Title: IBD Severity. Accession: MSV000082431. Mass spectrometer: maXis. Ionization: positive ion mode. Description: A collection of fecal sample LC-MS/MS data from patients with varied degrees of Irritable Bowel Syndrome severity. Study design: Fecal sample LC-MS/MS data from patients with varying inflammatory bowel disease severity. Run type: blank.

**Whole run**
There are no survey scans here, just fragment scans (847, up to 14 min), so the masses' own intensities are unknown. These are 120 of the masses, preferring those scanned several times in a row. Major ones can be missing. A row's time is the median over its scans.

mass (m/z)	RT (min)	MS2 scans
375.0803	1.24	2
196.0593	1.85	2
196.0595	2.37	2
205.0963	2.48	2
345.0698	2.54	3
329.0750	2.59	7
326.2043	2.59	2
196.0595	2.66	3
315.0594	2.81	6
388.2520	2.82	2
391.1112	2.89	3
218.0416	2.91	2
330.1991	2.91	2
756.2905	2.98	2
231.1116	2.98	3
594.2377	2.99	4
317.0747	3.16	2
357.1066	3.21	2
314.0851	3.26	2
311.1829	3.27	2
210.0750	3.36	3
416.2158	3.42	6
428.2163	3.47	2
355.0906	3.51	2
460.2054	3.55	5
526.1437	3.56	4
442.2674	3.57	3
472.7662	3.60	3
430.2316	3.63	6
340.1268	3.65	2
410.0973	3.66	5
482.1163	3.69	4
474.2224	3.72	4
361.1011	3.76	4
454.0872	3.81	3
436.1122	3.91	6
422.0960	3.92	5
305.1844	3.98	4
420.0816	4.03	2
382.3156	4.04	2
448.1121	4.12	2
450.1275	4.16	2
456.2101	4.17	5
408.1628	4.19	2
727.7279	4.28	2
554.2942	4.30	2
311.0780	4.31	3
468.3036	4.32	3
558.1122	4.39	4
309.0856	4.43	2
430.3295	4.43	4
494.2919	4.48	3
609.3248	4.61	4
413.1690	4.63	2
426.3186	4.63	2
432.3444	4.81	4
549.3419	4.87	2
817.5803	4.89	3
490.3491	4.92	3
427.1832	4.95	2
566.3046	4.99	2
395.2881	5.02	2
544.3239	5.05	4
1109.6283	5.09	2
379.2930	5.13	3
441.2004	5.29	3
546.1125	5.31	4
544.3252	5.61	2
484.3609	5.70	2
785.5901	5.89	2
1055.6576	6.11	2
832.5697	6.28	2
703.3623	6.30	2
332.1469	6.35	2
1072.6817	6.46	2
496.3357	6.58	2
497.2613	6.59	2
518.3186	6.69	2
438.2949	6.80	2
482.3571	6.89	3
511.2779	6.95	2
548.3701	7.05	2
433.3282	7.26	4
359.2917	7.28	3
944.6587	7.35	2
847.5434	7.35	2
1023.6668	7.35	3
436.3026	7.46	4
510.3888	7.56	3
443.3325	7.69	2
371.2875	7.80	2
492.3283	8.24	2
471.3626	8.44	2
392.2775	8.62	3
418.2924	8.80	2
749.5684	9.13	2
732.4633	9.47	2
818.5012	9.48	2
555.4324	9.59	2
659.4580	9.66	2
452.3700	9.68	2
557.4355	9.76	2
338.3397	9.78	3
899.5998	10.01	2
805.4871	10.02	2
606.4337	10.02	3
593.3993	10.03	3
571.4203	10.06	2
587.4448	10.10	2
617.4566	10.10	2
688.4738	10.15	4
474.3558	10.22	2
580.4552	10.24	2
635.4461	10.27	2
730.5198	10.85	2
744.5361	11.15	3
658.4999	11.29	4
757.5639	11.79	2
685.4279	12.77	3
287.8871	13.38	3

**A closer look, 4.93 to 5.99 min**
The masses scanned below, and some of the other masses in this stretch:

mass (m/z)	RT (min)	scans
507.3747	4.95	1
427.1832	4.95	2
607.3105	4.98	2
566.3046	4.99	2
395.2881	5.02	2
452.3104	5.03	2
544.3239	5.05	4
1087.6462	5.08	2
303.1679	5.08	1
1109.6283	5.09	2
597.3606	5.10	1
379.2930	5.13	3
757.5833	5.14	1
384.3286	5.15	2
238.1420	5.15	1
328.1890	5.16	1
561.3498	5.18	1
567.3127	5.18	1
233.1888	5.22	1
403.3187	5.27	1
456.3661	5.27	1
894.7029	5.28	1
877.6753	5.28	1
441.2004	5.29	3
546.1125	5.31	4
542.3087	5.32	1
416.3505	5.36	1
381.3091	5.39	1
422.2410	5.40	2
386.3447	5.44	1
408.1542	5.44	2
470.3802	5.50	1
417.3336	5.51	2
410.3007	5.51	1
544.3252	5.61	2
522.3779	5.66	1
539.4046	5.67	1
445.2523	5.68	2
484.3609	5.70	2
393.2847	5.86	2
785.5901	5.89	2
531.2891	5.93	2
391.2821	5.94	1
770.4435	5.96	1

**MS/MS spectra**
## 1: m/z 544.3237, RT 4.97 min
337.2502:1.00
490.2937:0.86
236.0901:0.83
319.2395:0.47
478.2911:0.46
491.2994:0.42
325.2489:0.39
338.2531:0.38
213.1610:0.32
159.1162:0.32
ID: C31H46NO7+; most likely C31H45NO7 as [M+H]+. No structure assigned. Estimated probability 0.94.
Ranked candidates for C31H45NO7 [M+H]+: 0.19 CC(CCC(=O)Nc1ccc(O)c(C(=O)O)c1)C1CCC2C3C(O)CC4CC(O)CCC4(C)C3CC(O)C12C (in silico); 0.81 other
Annotated peaks: 490.2937 C31H40NO4+; 478.2911 C30H40NO4+; 337.2502 C24H33O+; 325.2489 C23H33O+; 319.2395 C24H31+; 236.0901 C12H14NO4+; 159.1162 C12H15+

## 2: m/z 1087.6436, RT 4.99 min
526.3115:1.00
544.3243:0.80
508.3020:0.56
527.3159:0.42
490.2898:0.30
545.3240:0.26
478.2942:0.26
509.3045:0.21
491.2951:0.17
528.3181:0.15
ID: Comes out with scan 1, and together they fit one molecule, C31H45NO7, as [M+H]+ there and [2M+H]+ here. That would make the ion C62H91N2O14+.

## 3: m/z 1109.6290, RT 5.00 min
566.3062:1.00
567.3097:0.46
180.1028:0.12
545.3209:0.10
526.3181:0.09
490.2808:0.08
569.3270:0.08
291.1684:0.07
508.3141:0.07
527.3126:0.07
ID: Comes out with scan 1, and the two masses fit one molecule, C31H45NO7, as [M+H]+ there and [2M+Na]+ here. That would make the ion C62H90N2NaO14+.

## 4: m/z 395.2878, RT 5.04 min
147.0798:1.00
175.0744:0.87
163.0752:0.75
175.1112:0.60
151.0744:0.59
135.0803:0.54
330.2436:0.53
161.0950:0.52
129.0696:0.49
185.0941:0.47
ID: Ranked ion formulas (unconfirmed): C22H39N2O4+, score 0.61. The first would be C22H38N2O4 as [M+H]+. If C22H39N2O4+: fragments: 330.2436 C21H32NO2+, 185.0941 C13H13O+, 175.1112 C12H15O+, 175.0744 C11H11O2+, 163.0752 C10H11O2+, 161.0950 C11H13O+, 151.0744 C9H11O2+, 147.0798 C10H11O+, 135.0803 C9H11O+, 129.0696 C10H9+. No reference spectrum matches.

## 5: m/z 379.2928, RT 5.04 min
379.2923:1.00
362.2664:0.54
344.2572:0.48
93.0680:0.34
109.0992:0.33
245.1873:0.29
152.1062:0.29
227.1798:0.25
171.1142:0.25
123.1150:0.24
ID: Tentative composition C22H39N2O3+.

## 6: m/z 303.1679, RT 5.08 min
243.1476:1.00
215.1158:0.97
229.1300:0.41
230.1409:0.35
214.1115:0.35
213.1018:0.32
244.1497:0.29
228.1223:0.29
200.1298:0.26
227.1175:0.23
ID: [M+H]+ of C17H22N2O3; a weak lead is CCC1=C(C)C(=O)NC1=Cc1[nH]c(C)c(CCC(=O)O)c1C or something close to it. Estimated probability 0.51. Class: Tetrapyrroles and derivatives.
Ranked candidates for C17H22N2O3 [M+H]+: 0.20 CCC1=C(C)C(=O)NC1=Cc1[nH]c(C)c(CCC(=O)O)c1C; 0.04 CCC1=C(CC)C(=Cc2[nH]cc(CCC(=O)O)c2C)NC1=O; 0.03 CCC1=C(C)C(=O)NC1=Cc1cc(C)c(CCCC(=O)O)[nH]1; 0.73 other
Annotated peaks: 243.1476 C15H19N2O+; 230.1409 C14H18N2O+•; 227.1175 C14H15N2O+; 215.1158 C13H15N2O+; 213.1018 C13H13N2O+; 200.1298 C13H16N2+•

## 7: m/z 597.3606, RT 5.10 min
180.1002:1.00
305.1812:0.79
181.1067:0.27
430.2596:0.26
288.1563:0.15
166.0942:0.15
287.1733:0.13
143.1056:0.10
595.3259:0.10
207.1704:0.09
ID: [M+H]+ of C33H48N4O6, probably Stercobilinogen, CCC1C(=O)NC(Cc2[nH]c(Cc3[nH]c(CC4NC(=O)C(C)C4CC)c(C)c3CCC(=O)O)c(CCC(=O)O)c2C)C1C. Estimated probability 0.73.
Ranked candidates for C33H48N4O6 [M+H]+: 0.73 Stercobilinogen, CCC1C(=O)NC(Cc2[nH]c(Cc3[nH]c(CC4NC(=O)C(C)C4CC)c(C)c3CCC(=O)O)c(CCC(=O)O)c2C)C1C; 0.27 other
Annotated peaks: 305.1812 C12H25N4O5+; 287.1733 C17H23N2O2+; 207.1704 C9H23N2O3+; 180.1002 C10H14NO2+; 143.1056 C8H15O2+

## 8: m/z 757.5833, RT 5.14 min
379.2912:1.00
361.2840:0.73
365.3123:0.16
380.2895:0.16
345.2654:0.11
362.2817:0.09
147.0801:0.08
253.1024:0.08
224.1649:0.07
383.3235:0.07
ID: Ranked ion formulas (unconfirmed): C42H82N2O7P+, score 0.15. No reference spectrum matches.

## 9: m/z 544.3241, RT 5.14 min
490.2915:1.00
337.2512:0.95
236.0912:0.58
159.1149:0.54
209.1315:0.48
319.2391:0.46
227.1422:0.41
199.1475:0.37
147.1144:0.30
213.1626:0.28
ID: The ion is C31H46NO7+. Estimated probability 0.92.
Annotated peaks: 490.2915 C31H40NO4+; 337.2512 C24H33O+; 319.2391 C24H31+; 236.0912 C12H14NO4+; 227.1422 C16H19O+; 213.1626 C16H21+; 209.1315 C16H17+; 199.1475 C15H19+

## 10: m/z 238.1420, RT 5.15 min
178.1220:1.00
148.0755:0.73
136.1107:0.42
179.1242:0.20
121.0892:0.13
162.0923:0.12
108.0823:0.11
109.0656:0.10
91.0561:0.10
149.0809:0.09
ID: C13H20NO3+; most likely C13H19NO3 as [M+H]+. No structure assigned. Estimated probability 0.79.
Annotated peaks: 178.1220 C11H16NO+; 148.0755 C9H10NO+; 136.1107 C9H14N+; 121.0892 C8H11N+•; 109.0656 C7H9O+

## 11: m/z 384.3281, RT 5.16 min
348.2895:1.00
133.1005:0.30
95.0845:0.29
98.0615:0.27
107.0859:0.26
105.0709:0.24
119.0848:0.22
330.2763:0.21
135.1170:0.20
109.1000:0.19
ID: Fragments with one fitting formula: 135.1170 C10H15+, 133.1005 C10H13+, 119.0848 C9H11+, 107.0859 C8H11+. No formula scored well. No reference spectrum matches.

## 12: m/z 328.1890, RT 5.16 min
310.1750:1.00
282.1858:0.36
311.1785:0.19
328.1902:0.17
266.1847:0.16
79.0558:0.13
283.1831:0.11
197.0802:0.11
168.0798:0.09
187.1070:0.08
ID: Tentative composition C20H26NO3+.

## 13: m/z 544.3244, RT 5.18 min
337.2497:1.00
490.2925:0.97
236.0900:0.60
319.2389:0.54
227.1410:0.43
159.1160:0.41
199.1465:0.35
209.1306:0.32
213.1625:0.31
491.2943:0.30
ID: The ion is C31H46NO7+. Estimated probability 0.99.
Annotated peaks: 490.2925 C31H40NO4+; 337.2497 C24H33O+; 319.2389 C24H31+; 236.0900 C12H14NO4+; 227.1410 C16H19O+; 213.1625 C16H21+; 209.1306 C16H17+; 199.1465 C15H19+; 159.1160 C12H15+

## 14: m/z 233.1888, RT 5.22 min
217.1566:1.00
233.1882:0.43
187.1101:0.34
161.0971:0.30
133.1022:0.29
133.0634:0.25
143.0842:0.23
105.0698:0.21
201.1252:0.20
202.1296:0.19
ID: The ion is C16H25O+.

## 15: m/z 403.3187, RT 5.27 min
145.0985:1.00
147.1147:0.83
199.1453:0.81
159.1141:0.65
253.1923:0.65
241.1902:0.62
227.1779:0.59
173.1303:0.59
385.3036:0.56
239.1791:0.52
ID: No formula scored well. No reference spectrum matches.

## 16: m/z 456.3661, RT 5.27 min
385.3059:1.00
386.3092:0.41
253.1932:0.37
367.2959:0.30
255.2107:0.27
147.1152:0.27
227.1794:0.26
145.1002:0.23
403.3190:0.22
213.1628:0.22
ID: C26H50NO5+; most likely C26H46O5 as [M+NH4]+. No structure assigned. This scan alone may not settle the call. Estimated probability 0.90.
Ranked candidates for C26H46O5 [M+NH4]+: 0.13 CC(CCC(O)CCO)C1CCC2C3C(O)CC4CC(O)CCC4(C)C3CC(O)C12C; 0.11 CC(O)C(O)CCC(C)C1CCC2C3C(O)CC4CC(O)CCC4(C)C3CC(O)C12C; 0.76 other
Annotated peaks: 403.3190 C26H43O3+; 385.3059 C26H41O2+; 367.2959 C26H39O+; 227.1794 C17H23+; 213.1628 C16H21+; 147.1152 C11H15+; 145.1002 C11H13+

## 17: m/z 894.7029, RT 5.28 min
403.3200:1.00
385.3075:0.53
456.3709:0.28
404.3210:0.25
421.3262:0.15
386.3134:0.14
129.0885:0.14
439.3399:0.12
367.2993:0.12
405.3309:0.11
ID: Appears at about the same time as scan 16, and together they fit one molecule, C26H46O5, as [M+NH4]+ there and [2M+NH4]+ here. The ion is then C52H96NO10+.
Annotated peaks: 456.3709 C34H48+•; 439.3399 C26H47O5+; 421.3262 C26H45O4+; 403.3200 C26H43O3+; 385.3075 C26H41O2+; 367.2993 C26H39O+

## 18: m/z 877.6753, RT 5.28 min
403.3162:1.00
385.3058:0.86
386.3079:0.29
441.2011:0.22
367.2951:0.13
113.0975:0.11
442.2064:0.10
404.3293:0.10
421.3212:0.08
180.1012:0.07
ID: Appears at about the same time as scan 16, and together they fit one molecule, C26H46O5, as [M+NH4]+ there and [2M+H]+ here. So this ion is probably C52H93O10+.
Annotated peaks: 403.3162 C26H43O3+; 385.3058 C26H41O2+; 367.2951 C26H39O+

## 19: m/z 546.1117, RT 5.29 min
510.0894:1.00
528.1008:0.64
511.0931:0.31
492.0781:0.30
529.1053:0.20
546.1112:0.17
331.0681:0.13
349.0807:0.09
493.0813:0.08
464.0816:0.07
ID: C27H20N3O10+; most likely C27H19N3O10 as [M+H]+. No structure assigned. Estimated probability 0.88.
Ranked candidates for C27H19N3O10 [M+H]+: 0.17 O=C(O)c1cc(N=C2C=C(Nc3ccc(O)c(C(=O)O)c3)C(=Nc3ccc(O)c(C(=O)O)c3)C=C2O)ccc1O; 0.83 other
Annotated peaks: 546.1112 C27H20N3O10+ (precursor); 528.1008 C27H18N3O9+; 510.0894 C27H16N3O8+; 349.0807 C19H13N2O5+; 331.0681 C19H11N2O4+

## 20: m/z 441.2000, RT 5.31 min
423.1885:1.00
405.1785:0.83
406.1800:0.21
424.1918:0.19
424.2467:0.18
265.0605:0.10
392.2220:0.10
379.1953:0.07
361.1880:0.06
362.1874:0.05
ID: C24H29N2O6+; most likely C24H28N2O6 as [M+H]+. No structure assigned. Estimated probability 0.72.
Annotated peaks: 423.1885 C24H27N2O5+; 405.1785 C24H25N2O4+; 361.1880 C23H25N2O2+; 265.0605 C15H9N2O3+

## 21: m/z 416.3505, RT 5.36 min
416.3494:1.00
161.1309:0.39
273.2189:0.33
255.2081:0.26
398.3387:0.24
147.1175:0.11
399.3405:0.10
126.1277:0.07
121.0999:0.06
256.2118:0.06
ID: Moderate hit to Tomatidine, CC1CCC2(NC1)OC1CC3C4CCC5CC(O)CCC5(C)C4CCC3(C)C1C2C; C27H45NO2 as [M+H]+. The formula is firmer than the structure.
Annotated peaks: 398.3387 C27H44NO+; 273.2189 C19H29O+; 255.2081 C19H27+; 161.1309 C12H17+; 147.1175 C11H15+; 126.1277 C8H16N+

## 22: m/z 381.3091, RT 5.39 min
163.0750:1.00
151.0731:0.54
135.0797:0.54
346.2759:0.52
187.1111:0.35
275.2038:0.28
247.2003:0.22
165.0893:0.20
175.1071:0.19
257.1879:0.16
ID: No formula scored well. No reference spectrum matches.

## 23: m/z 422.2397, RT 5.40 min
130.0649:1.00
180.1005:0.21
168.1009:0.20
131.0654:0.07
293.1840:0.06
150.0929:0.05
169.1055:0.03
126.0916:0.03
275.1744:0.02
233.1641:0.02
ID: C25H32N3O3+; most likely C25H31N3O3 as [M+H]+. No structure assigned. Estimated probability 0.89.
Annotated peaks: 293.1840 C16H25N2O3+; 180.1005 C10H14NO2+; 168.1009 C9H14NO2+; 130.0649 C9H8N+

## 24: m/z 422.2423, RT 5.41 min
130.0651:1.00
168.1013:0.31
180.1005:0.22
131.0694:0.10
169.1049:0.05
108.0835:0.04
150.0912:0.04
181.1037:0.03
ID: C25H32N3O3+; most likely C25H31N3O3 as [M+H]+. No structure assigned. Estimated probability 0.90.
Annotated peaks: 180.1005 C10H14NO2+; 168.1013 C9H14NO2+; 130.0651 C9H8N+

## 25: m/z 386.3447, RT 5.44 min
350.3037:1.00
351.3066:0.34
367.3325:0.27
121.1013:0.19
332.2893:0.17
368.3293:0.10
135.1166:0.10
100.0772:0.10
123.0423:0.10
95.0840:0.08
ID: Fragments with one fitting formula: 135.1166 C10H15+, 121.1013 C9H13+. No formula scored well. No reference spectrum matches.

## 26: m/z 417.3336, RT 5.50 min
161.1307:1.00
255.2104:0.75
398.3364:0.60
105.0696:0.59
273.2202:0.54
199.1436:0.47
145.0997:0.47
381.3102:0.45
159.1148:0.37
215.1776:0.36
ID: The ion is C27H45O3+. Estimated probability 1.00.
Ranked candidates for C27H44O3 [M+H]+: 0.34 C=C(CO)CCC1OC2CC3C4CCC5CC(O)CCC5(C)C4CCC3(C)C2C1C; 0.04 Tigogenin, CC1CCC2(OC1)OC1CC3C4CCC5CC(O)CCC5(C)C4CCC3(C)C1C2C; 0.62 other
Annotated peaks: 273.2202 C19H29O+; 255.2104 C19H27+; 215.1776 C16H23+; 161.1307 C12H17+; 145.0997 C11H13+; 105.0696 C8H9+

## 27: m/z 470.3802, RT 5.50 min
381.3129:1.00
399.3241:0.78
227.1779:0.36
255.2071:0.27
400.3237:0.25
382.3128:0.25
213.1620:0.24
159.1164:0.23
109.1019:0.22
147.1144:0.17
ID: C27H52NO5+; most likely C27H48O5 as [M+NH4]+. No structure assigned. Estimated probability 0.99. Class: Steroids and steroid derivatives.
Annotated peaks: 399.3241 C27H43O2+; 381.3129 C27H41O+; 227.1779 C17H23+; 213.1620 C16H21+; 159.1164 C12H15+; 109.1019 C8H13+

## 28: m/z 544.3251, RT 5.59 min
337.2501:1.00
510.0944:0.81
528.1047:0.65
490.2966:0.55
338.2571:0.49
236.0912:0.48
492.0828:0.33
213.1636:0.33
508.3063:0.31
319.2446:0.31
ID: Precursor loses 2 H2O to 508.3063, 3 H2O to 490.2966. No formula scored well. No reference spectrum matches.

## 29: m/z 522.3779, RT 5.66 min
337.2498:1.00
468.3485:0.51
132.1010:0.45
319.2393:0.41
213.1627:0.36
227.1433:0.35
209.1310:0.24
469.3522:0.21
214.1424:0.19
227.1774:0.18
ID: The ion is C30H52NO6+. Estimated probability 1.00.
Annotated peaks: 468.3485 C30H46NO3+; 227.1774 C17H23+; 227.1433 C16H19O+; 214.1424 C11H20NO3+; 213.1627 C16H21+; 209.1310 C16H17+; 132.1010 C6H14NO2+

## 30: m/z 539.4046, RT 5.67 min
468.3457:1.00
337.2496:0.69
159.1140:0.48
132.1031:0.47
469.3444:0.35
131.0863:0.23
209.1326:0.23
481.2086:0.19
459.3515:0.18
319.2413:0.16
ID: C30H55N2O6+; most likely C30H51NO6 as [M+NH4]+. No structure assigned. Estimated probability 0.82.
Ranked candidates for C30H51NO6 [M+NH4]+: 0.21 Leucocholic acid, CC(C)CC(NC(=O)CCC(C)C1CCC2C3C(O)CC4CC(O)CCC4(C)C3CC(O)C12C)C(=O)O; 0.17 COC(=O)C(NC(=O)CCC(C)C1CCC2C3C(O)CC4CC(O)CCC4(C)C3CC(O)C12C)C(C)C; 0.09 CCOC(=O)CCCNC(=O)CCC(C)C1CCC2C3C(O)CC4CC(O)CCC4(C)C3CC(O)C12C; 0.06 CC(CCC(=O)NCCCCCC(=O)O)C1CCC2C3C(O)CC4CC(O)CCC4(C)C3CC(O)C12C; 0.05 CCC(C)C(NC(=O)CCC(C)C1CCC2C3CC(O)C4CC(O)CCC4(C)C3CC(O)C12C)C(=O)O; 0.42 other
Annotated peaks: 468.3457 C30H46NO3+; 337.2496 C19H33N2O3+; 209.1326 C16H17+; 131.0863 C10H11+

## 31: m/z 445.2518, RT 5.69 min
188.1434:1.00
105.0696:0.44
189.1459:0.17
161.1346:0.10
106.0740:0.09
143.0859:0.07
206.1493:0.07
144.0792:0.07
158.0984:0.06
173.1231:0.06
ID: Fragments with one fitting formula: 143.0859 C11H11+, 105.0696 C8H9+. No formula scored well. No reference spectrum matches.

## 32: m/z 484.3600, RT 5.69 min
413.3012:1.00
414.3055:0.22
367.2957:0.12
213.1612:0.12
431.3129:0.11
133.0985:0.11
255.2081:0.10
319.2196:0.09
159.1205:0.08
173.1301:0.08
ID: [M+NH4]+ of C27H46O6; a weak lead is CC(CCCC(CO)C(=O)O)C1CCC2C3C(O)CC4CC(O)CCC4(C)C3CC(O)C12C or something close to it. Estimated probability 0.56.
Ranked candidates for C27H46O6 [M+NH4]+: 0.19 CC(CCCC(CO)C(=O)O)C1CCC2C3C(O)CC4CC(O)CCC4(C)C3CC(O)C12C; 0.12 CC(CCC(O)C(C)C(=O)O)C1CCC2C3C(O)CC4CC(O)CCC4(C)C3CC(O)C12C; 0.08 CCC1C(O)C2C(CC(O)C3(C)C(C(C)CC(CO)C(=O)O)CCC23)C2(C)CCC(O)CC12; 0.07 CC(CC(O)CC(C)C1CCC2C3C(O)CC4CC(O)CCC4(C)C3CC(O)C12C)C(=O)O; 0.03 COCCOC(=O)CCC(C)C1CCC2C3C(O)CC4CC(O)CCC4(C)C3CC(O)C12C; 0.51 other
Annotated peaks: 431.3129 C27H43O4+; 413.3012 C27H41O3+; 367.2957 C26H39O+; 255.2081 C19H27+

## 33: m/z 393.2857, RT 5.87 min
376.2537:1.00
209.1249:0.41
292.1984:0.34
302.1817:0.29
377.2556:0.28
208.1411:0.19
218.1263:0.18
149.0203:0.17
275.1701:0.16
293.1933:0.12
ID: The ion is C21H37N4O3+. This scan alone may not settle the call.

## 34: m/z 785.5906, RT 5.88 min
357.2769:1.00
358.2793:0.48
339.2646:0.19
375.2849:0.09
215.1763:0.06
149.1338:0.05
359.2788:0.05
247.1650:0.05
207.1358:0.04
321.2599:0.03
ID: The ion is C48H81O8+. Estimated probability 0.99. Class: Steroids and steroid derivatives.
Annotated peaks: 375.2849 C24H39O3+; 357.2769 C24H37O2+; 339.2646 C24H35O+; 207.1358 C13H19O2+

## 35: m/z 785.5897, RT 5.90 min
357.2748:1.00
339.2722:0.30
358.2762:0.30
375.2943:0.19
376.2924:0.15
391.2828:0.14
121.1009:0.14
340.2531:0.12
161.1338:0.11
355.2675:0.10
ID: The ion is C48H81O8+. Estimated probability 0.99.
Annotated peaks: 391.2828 C24H39O4+; 357.2748 C24H37O2+; 121.1009 C9H13+

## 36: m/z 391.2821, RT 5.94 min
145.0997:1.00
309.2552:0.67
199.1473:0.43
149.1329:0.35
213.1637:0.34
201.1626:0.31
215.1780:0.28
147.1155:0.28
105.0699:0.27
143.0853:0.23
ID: Formula C24H38O4, ion [M+H]+. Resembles 12-Ketolithocholic acid (C(CC(C)C1CCC2C3CCC4CC(O)CCC4(C)C3CC(=O)C12C)C(=O)O) but not peak for peak; possibly an isomer.
Annotated peaks: 309.2552 C23H33+; 215.1780 C16H23+; 213.1637 C16H21+; 201.1626 C15H21+; 199.1473 C15H19+; 149.1329 C11H17+; 147.1155 C11H15+; 145.0997 C11H13+; 105.0699 C8H9+

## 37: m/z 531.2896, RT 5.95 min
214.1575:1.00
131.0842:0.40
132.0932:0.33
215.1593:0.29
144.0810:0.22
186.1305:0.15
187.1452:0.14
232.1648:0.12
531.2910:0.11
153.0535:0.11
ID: Fragments with one fitting formula: 144.0810 C10H10N+. No formula scored well. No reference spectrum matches.

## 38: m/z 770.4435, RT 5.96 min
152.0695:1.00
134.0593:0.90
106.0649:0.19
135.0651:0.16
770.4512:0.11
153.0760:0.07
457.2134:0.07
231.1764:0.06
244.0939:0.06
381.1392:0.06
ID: Tentative composition C43H64NO11+. Estimated probability 0.50.
Ranked candidates for C43H63NO11 [M+H]+: 0.45 CNc1ccccc1C(=O)OC1CC2(C)C(O)CC3(C)C4(C)CCC5C(C)(CO)C(OC6OCC(O)C(O)C6O)CCC5(C)C4CC4OC43C2CC1(C)C=O; 0.55 other
Annotated peaks: 770.4512 C43H64NO11+ (precursor); 381.1392 C15H25O11+; 153.0760 C5H13O5+; 152.0695 C8H10NO2+; 134.0593 C8H8NO+; 106.0649 C7H8N+

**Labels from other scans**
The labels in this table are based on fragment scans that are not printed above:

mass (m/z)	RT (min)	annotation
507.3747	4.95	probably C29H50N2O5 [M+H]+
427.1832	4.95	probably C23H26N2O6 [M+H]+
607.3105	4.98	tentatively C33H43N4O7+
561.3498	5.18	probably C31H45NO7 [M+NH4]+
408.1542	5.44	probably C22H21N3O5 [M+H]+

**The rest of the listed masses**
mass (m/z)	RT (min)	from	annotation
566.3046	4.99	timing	probably [M+Na]+ of the molecule that gives 544.3239 (C31H45NO7)
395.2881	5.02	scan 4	unlabelled
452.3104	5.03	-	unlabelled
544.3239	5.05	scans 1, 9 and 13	probably C31H45NO7 [M+H]+
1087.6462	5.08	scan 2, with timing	probably [2M+H]+ of the molecule that gives 544.3239 (C31H45NO7)
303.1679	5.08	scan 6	tentatively CCC1=C(C)C(=O)NC1=Cc1[nH]c(C)c(CCC(=O)O)c1C or an isomer, C17H22N2O3 [M+H]+
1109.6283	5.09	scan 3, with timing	probably [2M+Na]+ of the molecule that gives 544.3239 (C31H45NO7)
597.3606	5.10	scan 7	likely Stercobilinogen, C33H48N4O6 [M+H]+
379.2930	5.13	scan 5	tentatively C22H39N2O3+
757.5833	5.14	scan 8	unlabelled
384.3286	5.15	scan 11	unlabelled
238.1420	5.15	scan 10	probably C13H19NO3 [M+H]+
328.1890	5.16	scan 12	tentatively C20H26NO3+
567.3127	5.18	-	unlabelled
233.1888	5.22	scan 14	probably C16H25O+
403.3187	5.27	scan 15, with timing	probably [M+H-2H2O]+ of the molecule that gives 456.3661 (C26H46O5)
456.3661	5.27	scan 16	probably C26H46O5 [M+NH4]+
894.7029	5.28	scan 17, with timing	probably [2M+NH4]+ of the molecule that gives 456.3661 (C26H46O5)
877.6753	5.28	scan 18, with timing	probably [2M+H]+ of the molecule that gives 456.3661 (C26H46O5)
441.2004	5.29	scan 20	probably C24H28N2O6 [M+H]+
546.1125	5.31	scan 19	probably C27H19N3O10 [M+H]+
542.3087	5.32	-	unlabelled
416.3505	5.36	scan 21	tentatively Tomatidine or an isomer, C27H45NO2 [M+H]+
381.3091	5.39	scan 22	unlabelled
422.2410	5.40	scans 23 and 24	probably C25H31N3O3 [M+H]+
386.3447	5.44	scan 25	unlabelled
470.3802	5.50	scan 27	probably C27H48O5 [M+NH4]+
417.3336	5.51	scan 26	C27H45O3+
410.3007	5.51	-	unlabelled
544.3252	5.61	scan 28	unlabelled
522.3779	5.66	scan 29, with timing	probably [M+H]+ of the molecule that gives 539.4046 (C30H51NO6)
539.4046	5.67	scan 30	probably C30H51NO6 [M+NH4]+
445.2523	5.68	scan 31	unlabelled
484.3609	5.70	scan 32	tentatively CC(CCCC(CO)C(=O)O)C1CCC2C3C(O)CC4CC(O)CCC4(C)C3CC(O)C12C or an isomer, C27H46O6 [M+NH4]+
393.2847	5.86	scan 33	probably C21H37N4O3+
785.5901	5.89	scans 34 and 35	C48H81O8+
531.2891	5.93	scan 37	unlabelled
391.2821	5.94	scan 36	tentatively 12-Ketolithocholic acid or an isomer, C24H38O4 [M+H]+
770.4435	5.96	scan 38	tentatively C43H64NO11+

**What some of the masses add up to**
- At 5.05 min, 4 masses probably come from one molecule, C31H45NO7: 544.3239 [M+H]+, 566.3046 [M+Na]+, 1087.6462 [2M+H]+ and 1109.6283 [2M+Na]+.
- At 5.27 min, 4 masses probably come from one molecule, C26H46O5: 456.3661 [M+NH4]+, 403.3187 [M+H-2H2O]+, 877.6753 [2M+H]+ and 894.7029 [2M+NH4]+.
- At 5.67 min, 2 masses probably come from one molecule, C30H51NO6: 539.4046 [M+NH4]+ and 522.3779 [M+H]+.